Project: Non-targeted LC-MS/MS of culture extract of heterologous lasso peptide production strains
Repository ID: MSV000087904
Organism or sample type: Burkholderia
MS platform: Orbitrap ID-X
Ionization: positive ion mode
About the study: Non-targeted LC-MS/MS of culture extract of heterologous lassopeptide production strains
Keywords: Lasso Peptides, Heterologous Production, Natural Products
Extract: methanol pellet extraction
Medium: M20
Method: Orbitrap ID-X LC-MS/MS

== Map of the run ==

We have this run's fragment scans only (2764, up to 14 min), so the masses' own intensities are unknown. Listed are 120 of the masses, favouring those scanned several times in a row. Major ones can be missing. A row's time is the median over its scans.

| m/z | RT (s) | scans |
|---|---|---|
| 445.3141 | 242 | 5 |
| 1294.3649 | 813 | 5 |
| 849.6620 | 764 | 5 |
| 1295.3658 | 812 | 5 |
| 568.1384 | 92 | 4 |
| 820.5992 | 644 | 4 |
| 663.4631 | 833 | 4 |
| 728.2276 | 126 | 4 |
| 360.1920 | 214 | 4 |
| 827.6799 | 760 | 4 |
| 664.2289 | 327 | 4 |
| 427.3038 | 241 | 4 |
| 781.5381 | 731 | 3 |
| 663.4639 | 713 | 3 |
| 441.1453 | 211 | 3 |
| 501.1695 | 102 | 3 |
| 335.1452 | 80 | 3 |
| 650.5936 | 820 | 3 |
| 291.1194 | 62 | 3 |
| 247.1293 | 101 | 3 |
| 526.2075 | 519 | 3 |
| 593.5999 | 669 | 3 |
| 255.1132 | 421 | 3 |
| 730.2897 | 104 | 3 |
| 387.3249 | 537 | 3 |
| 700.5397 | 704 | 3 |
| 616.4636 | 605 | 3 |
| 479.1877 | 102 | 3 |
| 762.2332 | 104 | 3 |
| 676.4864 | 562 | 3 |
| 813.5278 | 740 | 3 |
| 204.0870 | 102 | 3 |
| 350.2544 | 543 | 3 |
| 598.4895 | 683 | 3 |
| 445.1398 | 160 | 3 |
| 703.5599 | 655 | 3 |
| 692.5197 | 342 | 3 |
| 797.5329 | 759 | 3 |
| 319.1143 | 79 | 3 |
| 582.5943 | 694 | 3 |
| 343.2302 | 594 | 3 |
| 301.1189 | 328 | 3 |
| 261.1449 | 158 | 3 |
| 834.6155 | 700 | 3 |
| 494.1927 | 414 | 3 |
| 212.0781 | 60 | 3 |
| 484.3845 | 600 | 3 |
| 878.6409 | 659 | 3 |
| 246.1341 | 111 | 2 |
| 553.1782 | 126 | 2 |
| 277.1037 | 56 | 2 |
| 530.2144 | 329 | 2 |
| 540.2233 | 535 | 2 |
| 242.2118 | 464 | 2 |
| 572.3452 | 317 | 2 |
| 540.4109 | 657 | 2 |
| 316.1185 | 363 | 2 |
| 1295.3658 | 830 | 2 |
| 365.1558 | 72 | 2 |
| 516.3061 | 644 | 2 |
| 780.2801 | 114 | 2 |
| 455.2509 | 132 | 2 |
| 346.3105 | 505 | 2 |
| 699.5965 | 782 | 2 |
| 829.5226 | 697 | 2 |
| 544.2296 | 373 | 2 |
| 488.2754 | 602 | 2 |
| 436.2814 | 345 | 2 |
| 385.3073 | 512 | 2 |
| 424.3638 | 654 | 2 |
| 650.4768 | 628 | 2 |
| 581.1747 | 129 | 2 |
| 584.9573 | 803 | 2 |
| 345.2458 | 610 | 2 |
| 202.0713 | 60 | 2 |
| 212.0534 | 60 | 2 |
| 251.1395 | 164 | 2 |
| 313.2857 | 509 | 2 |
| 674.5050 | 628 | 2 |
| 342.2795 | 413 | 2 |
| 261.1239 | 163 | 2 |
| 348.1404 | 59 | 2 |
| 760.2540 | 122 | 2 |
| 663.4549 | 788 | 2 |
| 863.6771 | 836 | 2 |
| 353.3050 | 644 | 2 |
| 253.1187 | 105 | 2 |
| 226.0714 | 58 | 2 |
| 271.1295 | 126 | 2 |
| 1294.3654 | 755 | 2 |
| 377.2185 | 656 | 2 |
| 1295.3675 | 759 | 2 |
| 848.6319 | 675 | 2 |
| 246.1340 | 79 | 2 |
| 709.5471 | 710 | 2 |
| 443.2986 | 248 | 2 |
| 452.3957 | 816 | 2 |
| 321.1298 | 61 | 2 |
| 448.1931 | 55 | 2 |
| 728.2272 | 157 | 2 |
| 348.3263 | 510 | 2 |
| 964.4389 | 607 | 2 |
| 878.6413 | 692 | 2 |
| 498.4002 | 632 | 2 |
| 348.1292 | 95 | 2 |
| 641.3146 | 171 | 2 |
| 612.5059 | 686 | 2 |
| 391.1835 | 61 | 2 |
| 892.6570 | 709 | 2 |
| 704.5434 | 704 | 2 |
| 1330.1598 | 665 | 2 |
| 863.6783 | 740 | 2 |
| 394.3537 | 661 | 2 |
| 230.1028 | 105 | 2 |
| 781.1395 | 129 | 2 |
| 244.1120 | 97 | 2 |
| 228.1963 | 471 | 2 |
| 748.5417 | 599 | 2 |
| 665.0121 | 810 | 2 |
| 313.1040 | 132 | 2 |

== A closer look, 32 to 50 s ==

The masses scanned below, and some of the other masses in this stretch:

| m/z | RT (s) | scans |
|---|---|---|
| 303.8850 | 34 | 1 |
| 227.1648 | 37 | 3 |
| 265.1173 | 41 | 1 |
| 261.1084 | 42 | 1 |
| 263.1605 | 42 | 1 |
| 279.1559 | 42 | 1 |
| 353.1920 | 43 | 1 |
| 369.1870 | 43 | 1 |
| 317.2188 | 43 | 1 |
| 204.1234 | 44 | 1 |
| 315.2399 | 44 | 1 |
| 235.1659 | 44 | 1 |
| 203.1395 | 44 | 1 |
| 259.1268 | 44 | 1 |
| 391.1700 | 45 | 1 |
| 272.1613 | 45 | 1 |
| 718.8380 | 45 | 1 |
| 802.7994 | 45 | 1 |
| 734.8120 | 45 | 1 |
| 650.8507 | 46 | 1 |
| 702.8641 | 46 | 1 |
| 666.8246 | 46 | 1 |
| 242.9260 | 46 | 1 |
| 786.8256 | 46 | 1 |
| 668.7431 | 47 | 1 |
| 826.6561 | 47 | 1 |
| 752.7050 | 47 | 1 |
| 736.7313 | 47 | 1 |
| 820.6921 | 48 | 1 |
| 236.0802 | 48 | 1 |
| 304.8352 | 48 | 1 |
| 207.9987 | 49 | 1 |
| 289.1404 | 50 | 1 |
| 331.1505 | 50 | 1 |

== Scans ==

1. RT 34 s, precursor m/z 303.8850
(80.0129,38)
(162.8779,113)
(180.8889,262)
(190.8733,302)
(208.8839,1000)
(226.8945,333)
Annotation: Likely inorganic or metal-containing ion. Confidence 0.80.

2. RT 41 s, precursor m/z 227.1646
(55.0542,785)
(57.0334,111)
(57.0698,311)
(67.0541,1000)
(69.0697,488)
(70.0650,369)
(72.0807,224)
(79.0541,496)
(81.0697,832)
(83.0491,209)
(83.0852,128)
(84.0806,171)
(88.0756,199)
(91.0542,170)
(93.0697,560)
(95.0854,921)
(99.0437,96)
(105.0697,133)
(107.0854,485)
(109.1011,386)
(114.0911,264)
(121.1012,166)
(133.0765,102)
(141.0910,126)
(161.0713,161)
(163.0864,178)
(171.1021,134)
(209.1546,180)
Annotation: Neutral losses: H2O to 209.1546, C4H8 to 171.1021. Small ions: 171.1021 C9H15O3+, 141.0910 C8H13O2+, 121.1012 C9H13+, 109.1011 C8H13+, 107.0854 C8H11+, 95.0854 C7H11+, 93.0697 C7H9+, 83.0852 C6H11+, 83.0491 C5H7O+, 81.0697 C6H9+, 79.0541 C6H7+, 69.0697 C5H9+, 67.0541 C5H7+, 57.0698 C4H9+, 57.0334 C3H5O+, 55.0542 C4H7+. No formula scored well. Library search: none.

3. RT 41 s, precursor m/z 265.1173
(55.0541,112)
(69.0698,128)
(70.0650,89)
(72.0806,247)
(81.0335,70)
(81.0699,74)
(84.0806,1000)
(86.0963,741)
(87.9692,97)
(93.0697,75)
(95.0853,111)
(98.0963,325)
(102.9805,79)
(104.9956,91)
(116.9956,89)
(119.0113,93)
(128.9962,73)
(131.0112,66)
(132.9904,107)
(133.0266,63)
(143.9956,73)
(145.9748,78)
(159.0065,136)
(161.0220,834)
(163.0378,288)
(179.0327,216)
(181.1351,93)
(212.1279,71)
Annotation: Small ions: 98.0963 C6H12N+, 95.0853 C7H11+, 93.0697 C7H9+, 86.0963 C5H12N+, 84.0806 C5H10N+, 81.0699 C6H9+, 81.0335 C5H5O+, 72.0806 C4H10N+, 70.0650 C4H8N+, 69.0698 C5H9+, 55.0541 C4H7+. No formula scored well. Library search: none.

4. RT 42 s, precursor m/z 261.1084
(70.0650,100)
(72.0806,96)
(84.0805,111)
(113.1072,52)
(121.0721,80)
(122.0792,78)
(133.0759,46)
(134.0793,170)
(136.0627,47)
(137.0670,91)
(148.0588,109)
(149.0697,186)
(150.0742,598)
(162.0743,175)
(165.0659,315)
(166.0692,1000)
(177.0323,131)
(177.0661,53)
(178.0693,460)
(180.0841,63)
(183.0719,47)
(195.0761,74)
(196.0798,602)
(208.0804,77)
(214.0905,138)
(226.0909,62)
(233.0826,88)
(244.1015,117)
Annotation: Small ions: 113.1072 C6H13N2+, 84.0805 C5H10N+, 72.0806 C4H10N+, 70.0650 C4H8N+. No formula scored well. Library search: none.

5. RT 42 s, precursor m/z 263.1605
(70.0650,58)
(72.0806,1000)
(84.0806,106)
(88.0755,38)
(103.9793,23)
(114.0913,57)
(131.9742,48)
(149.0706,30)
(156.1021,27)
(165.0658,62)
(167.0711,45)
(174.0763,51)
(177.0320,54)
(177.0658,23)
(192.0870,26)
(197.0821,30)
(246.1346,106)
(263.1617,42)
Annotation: Likely formula C11H22N2O5 ([M+H]+, ion C11H23N2O5+). Confidence 0.84.
Peaks: m/z 70.0650 C4H8N+ (loss of C7H15NO5) | m/z 72.0806 C4H10N+ (loss of C7H13NO5) | m/z 84.0806 C5H10N+ (loss of C6H13NO5) | m/z 114.0913 C6H12NO+ (loss of C5H11NO4) | m/z 165.0658 C8H9N2O2+ | m/z 167.0711 C9H11O3+ | m/z 174.0763 C7H12NO4+ (loss of C4H11NO) | m/z 246.1346 C11H20NO5+ (loss of NH3) | m/z 263.1617 C11H23N2O5+ (precursor)

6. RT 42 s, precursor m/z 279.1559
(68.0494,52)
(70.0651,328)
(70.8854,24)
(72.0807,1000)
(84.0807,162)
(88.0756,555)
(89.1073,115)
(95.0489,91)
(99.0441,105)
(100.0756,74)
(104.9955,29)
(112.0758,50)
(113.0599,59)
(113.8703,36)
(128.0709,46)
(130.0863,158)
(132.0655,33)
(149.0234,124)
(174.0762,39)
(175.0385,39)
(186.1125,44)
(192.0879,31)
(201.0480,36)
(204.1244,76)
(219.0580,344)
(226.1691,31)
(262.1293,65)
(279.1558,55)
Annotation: Likely formula C11H22N2O6 ([M+H]+, ion C11H23N2O6+). Confidence 0.89. Likely class: Carboxylic acids and derivatives. This scan alone may not settle the call.
Possible structures for C11H22N2O6 [M+H]+ (probability): NC(CCCCNCC(=O)C(O)C(O)CO)C(=O)O: 32% | NC(CCCCNCC1(O)OCC(O)C1O)C(=O)O: 19% | other: 49%
Peaks: m/z 68.0494 C4H6N+ | m/z 70.0651 C4H8N+ | m/z 72.0807 C4H10N+ | m/z 84.0807 C5H10N+ (loss of C6H13NO6) | m/z 88.0756 C4H10NO+ (loss of C7H13NO5) | m/z 89.1073 C4H13N2+ (loss of C7H10O6) | m/z 95.0489 C6H7O+ | m/z 99.0441 C5H7O2+ (loss of C6H16N2O4) | m/z 100.0756 C5H10NO+ (loss of C6H13NO5) | m/z 112.0758 C6H10NO+ (loss of C5H13NO5) | m/z 113.0599 C6H9O2+ (loss of C5H14N2O4) | m/z 128.0709 C6H10NO2+ (loss of C5H13NO4) | m/z 130.0863 C6H12NO2+ (loss of C5H11NO4) | m/z 149.0234 C8H5O3+ | m/z 186.1125 C9H16NO3+ (loss of C2H7NO3) | m/z 262.1293 C11H20NO6+ (loss of NH3) | m/z 279.1558 C11H23N2O6+ (precursor)

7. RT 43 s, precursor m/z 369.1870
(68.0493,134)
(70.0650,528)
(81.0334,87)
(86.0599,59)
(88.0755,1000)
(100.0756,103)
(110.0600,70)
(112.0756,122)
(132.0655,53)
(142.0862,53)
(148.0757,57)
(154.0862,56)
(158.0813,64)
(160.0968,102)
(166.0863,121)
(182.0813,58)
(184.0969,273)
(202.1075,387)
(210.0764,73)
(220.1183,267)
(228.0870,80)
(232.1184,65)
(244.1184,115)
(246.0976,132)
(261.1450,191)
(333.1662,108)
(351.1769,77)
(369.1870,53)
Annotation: Likely formula C14H28N2O9 ([M+H]+, ion C14H29N2O9+). Confidence 0.77.
Peaks: m/z 68.0493 C4H6N+ | m/z 70.0650 C4H8N+ | m/z 81.0334 C5H5O+ | m/z 86.0599 C4H8NO+ | m/z 88.0755 C4H10NO+ | m/z 100.0756 C5H10NO+ | m/z 110.0600 C6H8NO+ | m/z 112.0756 C6H10NO+ | m/z 132.0655 C5H10NO3+ | m/z 142.0862 C7H12NO2+ | m/z 148.0757 C9H10NO+ | m/z 154.0862 C8H12NO2+ | m/z 158.0813 C7H12NO3+ | m/z 160.0968 C7H14NO3+ | m/z 166.0863 C9H12NO2+ | m/z 182.0813 C9H12NO3+ | m/z 184.0969 C9H14NO3+ | m/z 202.1075 C9H16NO4+ (loss of C5H13NO5) | m/z 220.1183 C9H18NO5+ (loss of C5H11NO4) | m/z 232.1184 C10H18NO5+ (loss of C4H11NO4) | m/z 244.1184 C11H18NO5+ | m/z 261.1450 C11H21N2O5+ (loss of C3H8O4) | m/z 333.1662 C14H25N2O7+ (loss of 2 H2O) | m/z 351.1769 C14H27N2O8+ (loss of H2O) | m/z 369.1870 C14H29N2O9+ (precursor)

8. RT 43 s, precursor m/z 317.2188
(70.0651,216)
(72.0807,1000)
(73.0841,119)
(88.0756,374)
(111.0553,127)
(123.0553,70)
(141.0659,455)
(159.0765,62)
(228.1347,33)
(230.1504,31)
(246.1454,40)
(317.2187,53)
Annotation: Best ion formula, uncertain: C14H29N4O4+. Confidence 0.73.
Peaks: m/z 70.0651 C4H8N+ | m/z 72.0807 C4H10N+ | m/z 88.0756 C4H10NO+ | m/z 111.0553 C5H7N2O+ | m/z 123.0553 C6H7N2O+ | m/z 141.0659 C6H9N2O2+ (loss of C8H20N2O2) | m/z 159.0765 C6H11N2O3+ (loss of C8H18N2O) | m/z 317.2187 C14H29N4O4+ (precursor)

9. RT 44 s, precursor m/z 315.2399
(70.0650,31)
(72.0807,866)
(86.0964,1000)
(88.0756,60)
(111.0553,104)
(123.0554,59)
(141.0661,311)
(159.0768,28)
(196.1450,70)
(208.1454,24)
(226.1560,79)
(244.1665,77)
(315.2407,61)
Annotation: Ranked ion formulas (unconfirmed): C15H31N4O3+ 0.80. If right, neutral C15H30N4O3, [M+H]+. Under C15H31N4O3+: fragments: 244.1665 C11H22N3O3+, 196.1450 C10H18N3O+, 141.0661 C6H9N2O2+, 123.0554 C6H7N2O+, 111.0553 C5H7N2O+, 88.0756 C4H10NO+, 86.0964 C5H12N+, 72.0807 C4H10N+. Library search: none.

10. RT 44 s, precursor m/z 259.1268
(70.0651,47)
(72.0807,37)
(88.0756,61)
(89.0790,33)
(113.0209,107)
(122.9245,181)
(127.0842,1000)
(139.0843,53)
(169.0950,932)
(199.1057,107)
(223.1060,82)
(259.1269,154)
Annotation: Likely formula C9H20N2O5 ([M+Na]+, ion C9H20N2NaO5+). Confidence 0.73.
Peaks: m/z 70.0651 C4H8N+ (loss of C5H12NNaO5) | m/z 88.0756 C4H10NO+ (loss of C5H10NNaO4) | m/z 113.0209 C3H6NaO3+ (loss of C6H14N2O2) | m/z 127.0842 C4H12N2NaO+ (loss of C5H8O4) | m/z 139.0843 C5H12N2NaO+ (loss of C4H8O4) | m/z 169.0950 C6H14N2NaO2+ (loss of C3H6O3) | m/z 199.1057 C7H16N2NaO3+ (loss of C2H4O2) | m/z 259.1269 C9H20N2NaO5+ (precursor)

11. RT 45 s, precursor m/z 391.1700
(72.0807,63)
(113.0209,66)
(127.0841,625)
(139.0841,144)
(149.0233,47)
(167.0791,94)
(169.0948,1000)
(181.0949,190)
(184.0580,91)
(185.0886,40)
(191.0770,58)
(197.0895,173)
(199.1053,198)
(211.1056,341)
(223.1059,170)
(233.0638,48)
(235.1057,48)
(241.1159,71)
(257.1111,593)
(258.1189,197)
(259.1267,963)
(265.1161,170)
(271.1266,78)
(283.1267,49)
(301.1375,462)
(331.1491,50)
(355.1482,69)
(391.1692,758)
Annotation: Elutes with scan 7, and together they fit one molecule, C14H28N2O9, as [M+H]+ there and [M+Na]+ here. That would make the ion C14H28N2NaO9+.
Peaks: m/z 72.0807 C4H10N+ | m/z 113.0209 C3H6NaO3+ | m/z 127.0841 C4H12N2NaO+ | m/z 139.0841 C5H12N2NaO+ | m/z 149.0233 C8H5O3+ | m/z 167.0791 C6H12N2NaO2+ | m/z 169.0948 C6H14N2NaO2+ | m/z 181.0949 C7H14N2NaO2+ | m/z 184.0580 C6H11NNaO4+ | m/z 197.0895 C7H14N2NaO3+ (loss of C7H14O6) | m/z 199.1053 C7H16N2NaO3+ (loss of C7H12O6) | m/z 211.1056 C8H16N2NaO3+ (loss of C6H12O6) | m/z 223.1059 C9H16N2NaO3+ (loss of C5H12O6) | m/z 233.0638 C7H14NaO7+ (loss of C7H14N2O2) | m/z 241.1159 C9H18N2NaO4+ (loss of C5H10O5) | m/z 257.1111 C9H18N2NaO5+ (loss of C5H10O4) | m/z 258.1189 C8H20NO8+ (loss of C6H8NNaO) | m/z 259.1267 C9H20N2NaO5+ (loss of C5H8O4) | m/z 271.1266 C10H20N2NaO5+ (loss of C4H8O4) | m/z 283.1267 C11H20N2NaO5+ (loss of C3H8O4) | m/z 301.1375 C11H22N2NaO6+ (loss of C3H6O3) | m/z 331.1491 C14H23N2O7+ | m/z 391.1692 C14H28N2NaO9+ (precursor)

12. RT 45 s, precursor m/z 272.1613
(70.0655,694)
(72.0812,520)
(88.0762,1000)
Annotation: Likely formula C12H21N3O4 ([M+H]+, ion C12H22N3O4+). Confidence 0.73.
Possible structures for C12H21N3O4 [M+H]+ (probability): Val-Pro-Gly, CC(C)C(N)C(=O)N1CCCC1C(=O)NCC(=O)O: 11% | other: 89%
Peaks: m/z 70.0655 C4H8N+ | m/z 72.0812 C4H10N+ | m/z 88.0762 C4H10NO+ (loss of C8H12N2O3)

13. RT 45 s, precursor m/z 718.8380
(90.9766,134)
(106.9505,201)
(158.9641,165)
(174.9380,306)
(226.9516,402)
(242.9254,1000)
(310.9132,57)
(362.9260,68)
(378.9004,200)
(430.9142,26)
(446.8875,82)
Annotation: Likely salt cluster ion: C10H10O20Na10K+. Confidence 0.83.

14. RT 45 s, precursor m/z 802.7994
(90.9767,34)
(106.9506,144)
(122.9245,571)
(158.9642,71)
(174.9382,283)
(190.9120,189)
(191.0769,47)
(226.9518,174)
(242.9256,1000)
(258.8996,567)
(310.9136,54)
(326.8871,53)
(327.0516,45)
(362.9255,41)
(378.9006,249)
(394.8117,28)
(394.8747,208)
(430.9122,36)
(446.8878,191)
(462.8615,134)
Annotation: Likely salt cluster ion: C11H7O18F6Na8K2+. Confidence 0.93.

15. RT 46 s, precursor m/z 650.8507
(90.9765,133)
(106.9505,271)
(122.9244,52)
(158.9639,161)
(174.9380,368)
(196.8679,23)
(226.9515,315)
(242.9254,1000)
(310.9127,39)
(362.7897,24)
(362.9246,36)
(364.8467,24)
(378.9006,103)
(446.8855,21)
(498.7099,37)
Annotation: Likely inorganic or metal-containing ion. Confidence 0.80.

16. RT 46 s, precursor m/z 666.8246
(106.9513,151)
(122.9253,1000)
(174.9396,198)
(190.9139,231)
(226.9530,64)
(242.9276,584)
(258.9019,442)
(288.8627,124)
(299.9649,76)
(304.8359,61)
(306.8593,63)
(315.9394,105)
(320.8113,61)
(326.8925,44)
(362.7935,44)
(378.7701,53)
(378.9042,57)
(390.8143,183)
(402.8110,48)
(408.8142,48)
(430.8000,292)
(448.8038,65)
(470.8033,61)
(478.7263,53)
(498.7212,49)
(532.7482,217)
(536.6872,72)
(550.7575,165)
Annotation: Likely inorganic or metal-containing ion. Confidence 0.80.

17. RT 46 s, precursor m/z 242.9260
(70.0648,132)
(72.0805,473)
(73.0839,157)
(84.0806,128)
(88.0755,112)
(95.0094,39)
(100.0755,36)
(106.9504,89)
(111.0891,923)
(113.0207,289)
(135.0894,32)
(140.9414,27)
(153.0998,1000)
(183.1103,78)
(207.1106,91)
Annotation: Likely inorganic or metal-containing ion. This scan alone may not settle the call. Confidence 0.78.

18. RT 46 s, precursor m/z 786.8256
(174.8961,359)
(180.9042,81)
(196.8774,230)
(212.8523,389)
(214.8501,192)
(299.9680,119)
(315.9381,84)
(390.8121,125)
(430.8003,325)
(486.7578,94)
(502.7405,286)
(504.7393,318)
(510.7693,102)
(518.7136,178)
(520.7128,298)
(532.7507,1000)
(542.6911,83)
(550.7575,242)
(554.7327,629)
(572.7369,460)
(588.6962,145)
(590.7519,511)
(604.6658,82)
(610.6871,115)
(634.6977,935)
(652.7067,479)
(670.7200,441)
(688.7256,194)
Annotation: Likely salt cluster ion: C11H7O18F6Na9K+. This scan alone may not settle the call. Confidence 0.89.

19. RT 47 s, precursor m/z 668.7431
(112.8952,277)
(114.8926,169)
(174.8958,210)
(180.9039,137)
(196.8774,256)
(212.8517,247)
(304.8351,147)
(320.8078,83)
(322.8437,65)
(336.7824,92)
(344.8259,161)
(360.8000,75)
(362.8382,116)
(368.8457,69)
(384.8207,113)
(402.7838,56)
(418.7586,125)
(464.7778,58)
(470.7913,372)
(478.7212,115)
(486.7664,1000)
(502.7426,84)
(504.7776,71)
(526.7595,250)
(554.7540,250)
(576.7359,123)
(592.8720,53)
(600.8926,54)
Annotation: Likely inorganic or metal-containing ion. Confidence 0.65.

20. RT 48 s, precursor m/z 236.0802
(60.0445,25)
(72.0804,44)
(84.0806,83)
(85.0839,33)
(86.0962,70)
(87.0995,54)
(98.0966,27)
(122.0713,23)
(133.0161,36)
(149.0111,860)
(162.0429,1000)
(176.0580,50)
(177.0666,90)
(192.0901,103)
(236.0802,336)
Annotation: Neutral losses: CO2 to 192.0901. Small ions: 86.0962 C5H12N+, 84.0806 C5H10N+. No formula scored well. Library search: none.

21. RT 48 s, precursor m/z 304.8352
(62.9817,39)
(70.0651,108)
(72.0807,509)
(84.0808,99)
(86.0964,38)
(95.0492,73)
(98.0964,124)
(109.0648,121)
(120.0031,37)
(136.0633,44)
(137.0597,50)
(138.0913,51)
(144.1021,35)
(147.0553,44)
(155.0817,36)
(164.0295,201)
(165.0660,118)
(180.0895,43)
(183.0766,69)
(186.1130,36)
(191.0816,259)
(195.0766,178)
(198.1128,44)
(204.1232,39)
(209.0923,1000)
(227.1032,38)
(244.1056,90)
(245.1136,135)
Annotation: Small ions: 98.0964 C6H12N+, 95.0492 C6H7O+, 84.0808 C5H10N+, 72.0807 C4H10N+, 70.0651 C4H8N+. No formula scored well. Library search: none.

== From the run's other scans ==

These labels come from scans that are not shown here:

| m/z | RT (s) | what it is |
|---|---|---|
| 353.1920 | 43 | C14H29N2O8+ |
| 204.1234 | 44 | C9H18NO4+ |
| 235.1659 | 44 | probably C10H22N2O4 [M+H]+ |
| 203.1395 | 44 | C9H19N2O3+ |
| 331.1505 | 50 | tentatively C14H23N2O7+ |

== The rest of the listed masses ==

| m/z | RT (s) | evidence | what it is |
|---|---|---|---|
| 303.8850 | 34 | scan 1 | probably an inorganic or metal-containing ion |
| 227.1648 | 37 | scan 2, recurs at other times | unknown (perhaps background, or a peak's tail) |
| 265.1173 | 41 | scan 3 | unknown |
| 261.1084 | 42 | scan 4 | unknown |
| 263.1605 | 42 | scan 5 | probably C11H22N2O5 [M+H]+ |
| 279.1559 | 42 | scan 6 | probably C11H22N2O6 [M+H]+ |
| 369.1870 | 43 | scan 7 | probably C14H28N2O9 [M+H]+ |
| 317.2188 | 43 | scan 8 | tentatively C14H29N4O4+ |
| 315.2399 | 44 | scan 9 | unknown |
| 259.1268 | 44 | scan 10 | probably C9H20N2O5 [M+Na]+ |
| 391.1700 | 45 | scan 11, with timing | probably [M+Na]+ of the molecule that gives 369.1870 (C14H28N2O9) |
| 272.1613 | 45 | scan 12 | probably C12H21N3O4 [M+H]+ |
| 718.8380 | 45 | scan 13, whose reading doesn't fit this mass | unknown |
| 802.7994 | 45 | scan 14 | probably a salt cluster ion |
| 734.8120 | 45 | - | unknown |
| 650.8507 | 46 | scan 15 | probably an inorganic or metal-containing ion |
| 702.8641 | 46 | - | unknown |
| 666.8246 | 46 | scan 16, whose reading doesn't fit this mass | unknown |
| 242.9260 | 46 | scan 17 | probably an inorganic or metal-containing ion |
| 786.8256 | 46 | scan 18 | probably a salt cluster ion |
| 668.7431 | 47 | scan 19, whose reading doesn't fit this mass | unknown |
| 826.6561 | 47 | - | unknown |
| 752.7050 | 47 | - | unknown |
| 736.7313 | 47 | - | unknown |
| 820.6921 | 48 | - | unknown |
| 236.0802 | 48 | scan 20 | unknown |
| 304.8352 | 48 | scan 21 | unknown |
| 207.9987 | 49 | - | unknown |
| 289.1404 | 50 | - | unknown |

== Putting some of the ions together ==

- At 43 s, 2 masses probably come from one molecule, C14H28N2O9: 369.1870 [M+H]+ and 391.1700 [M+Na]+.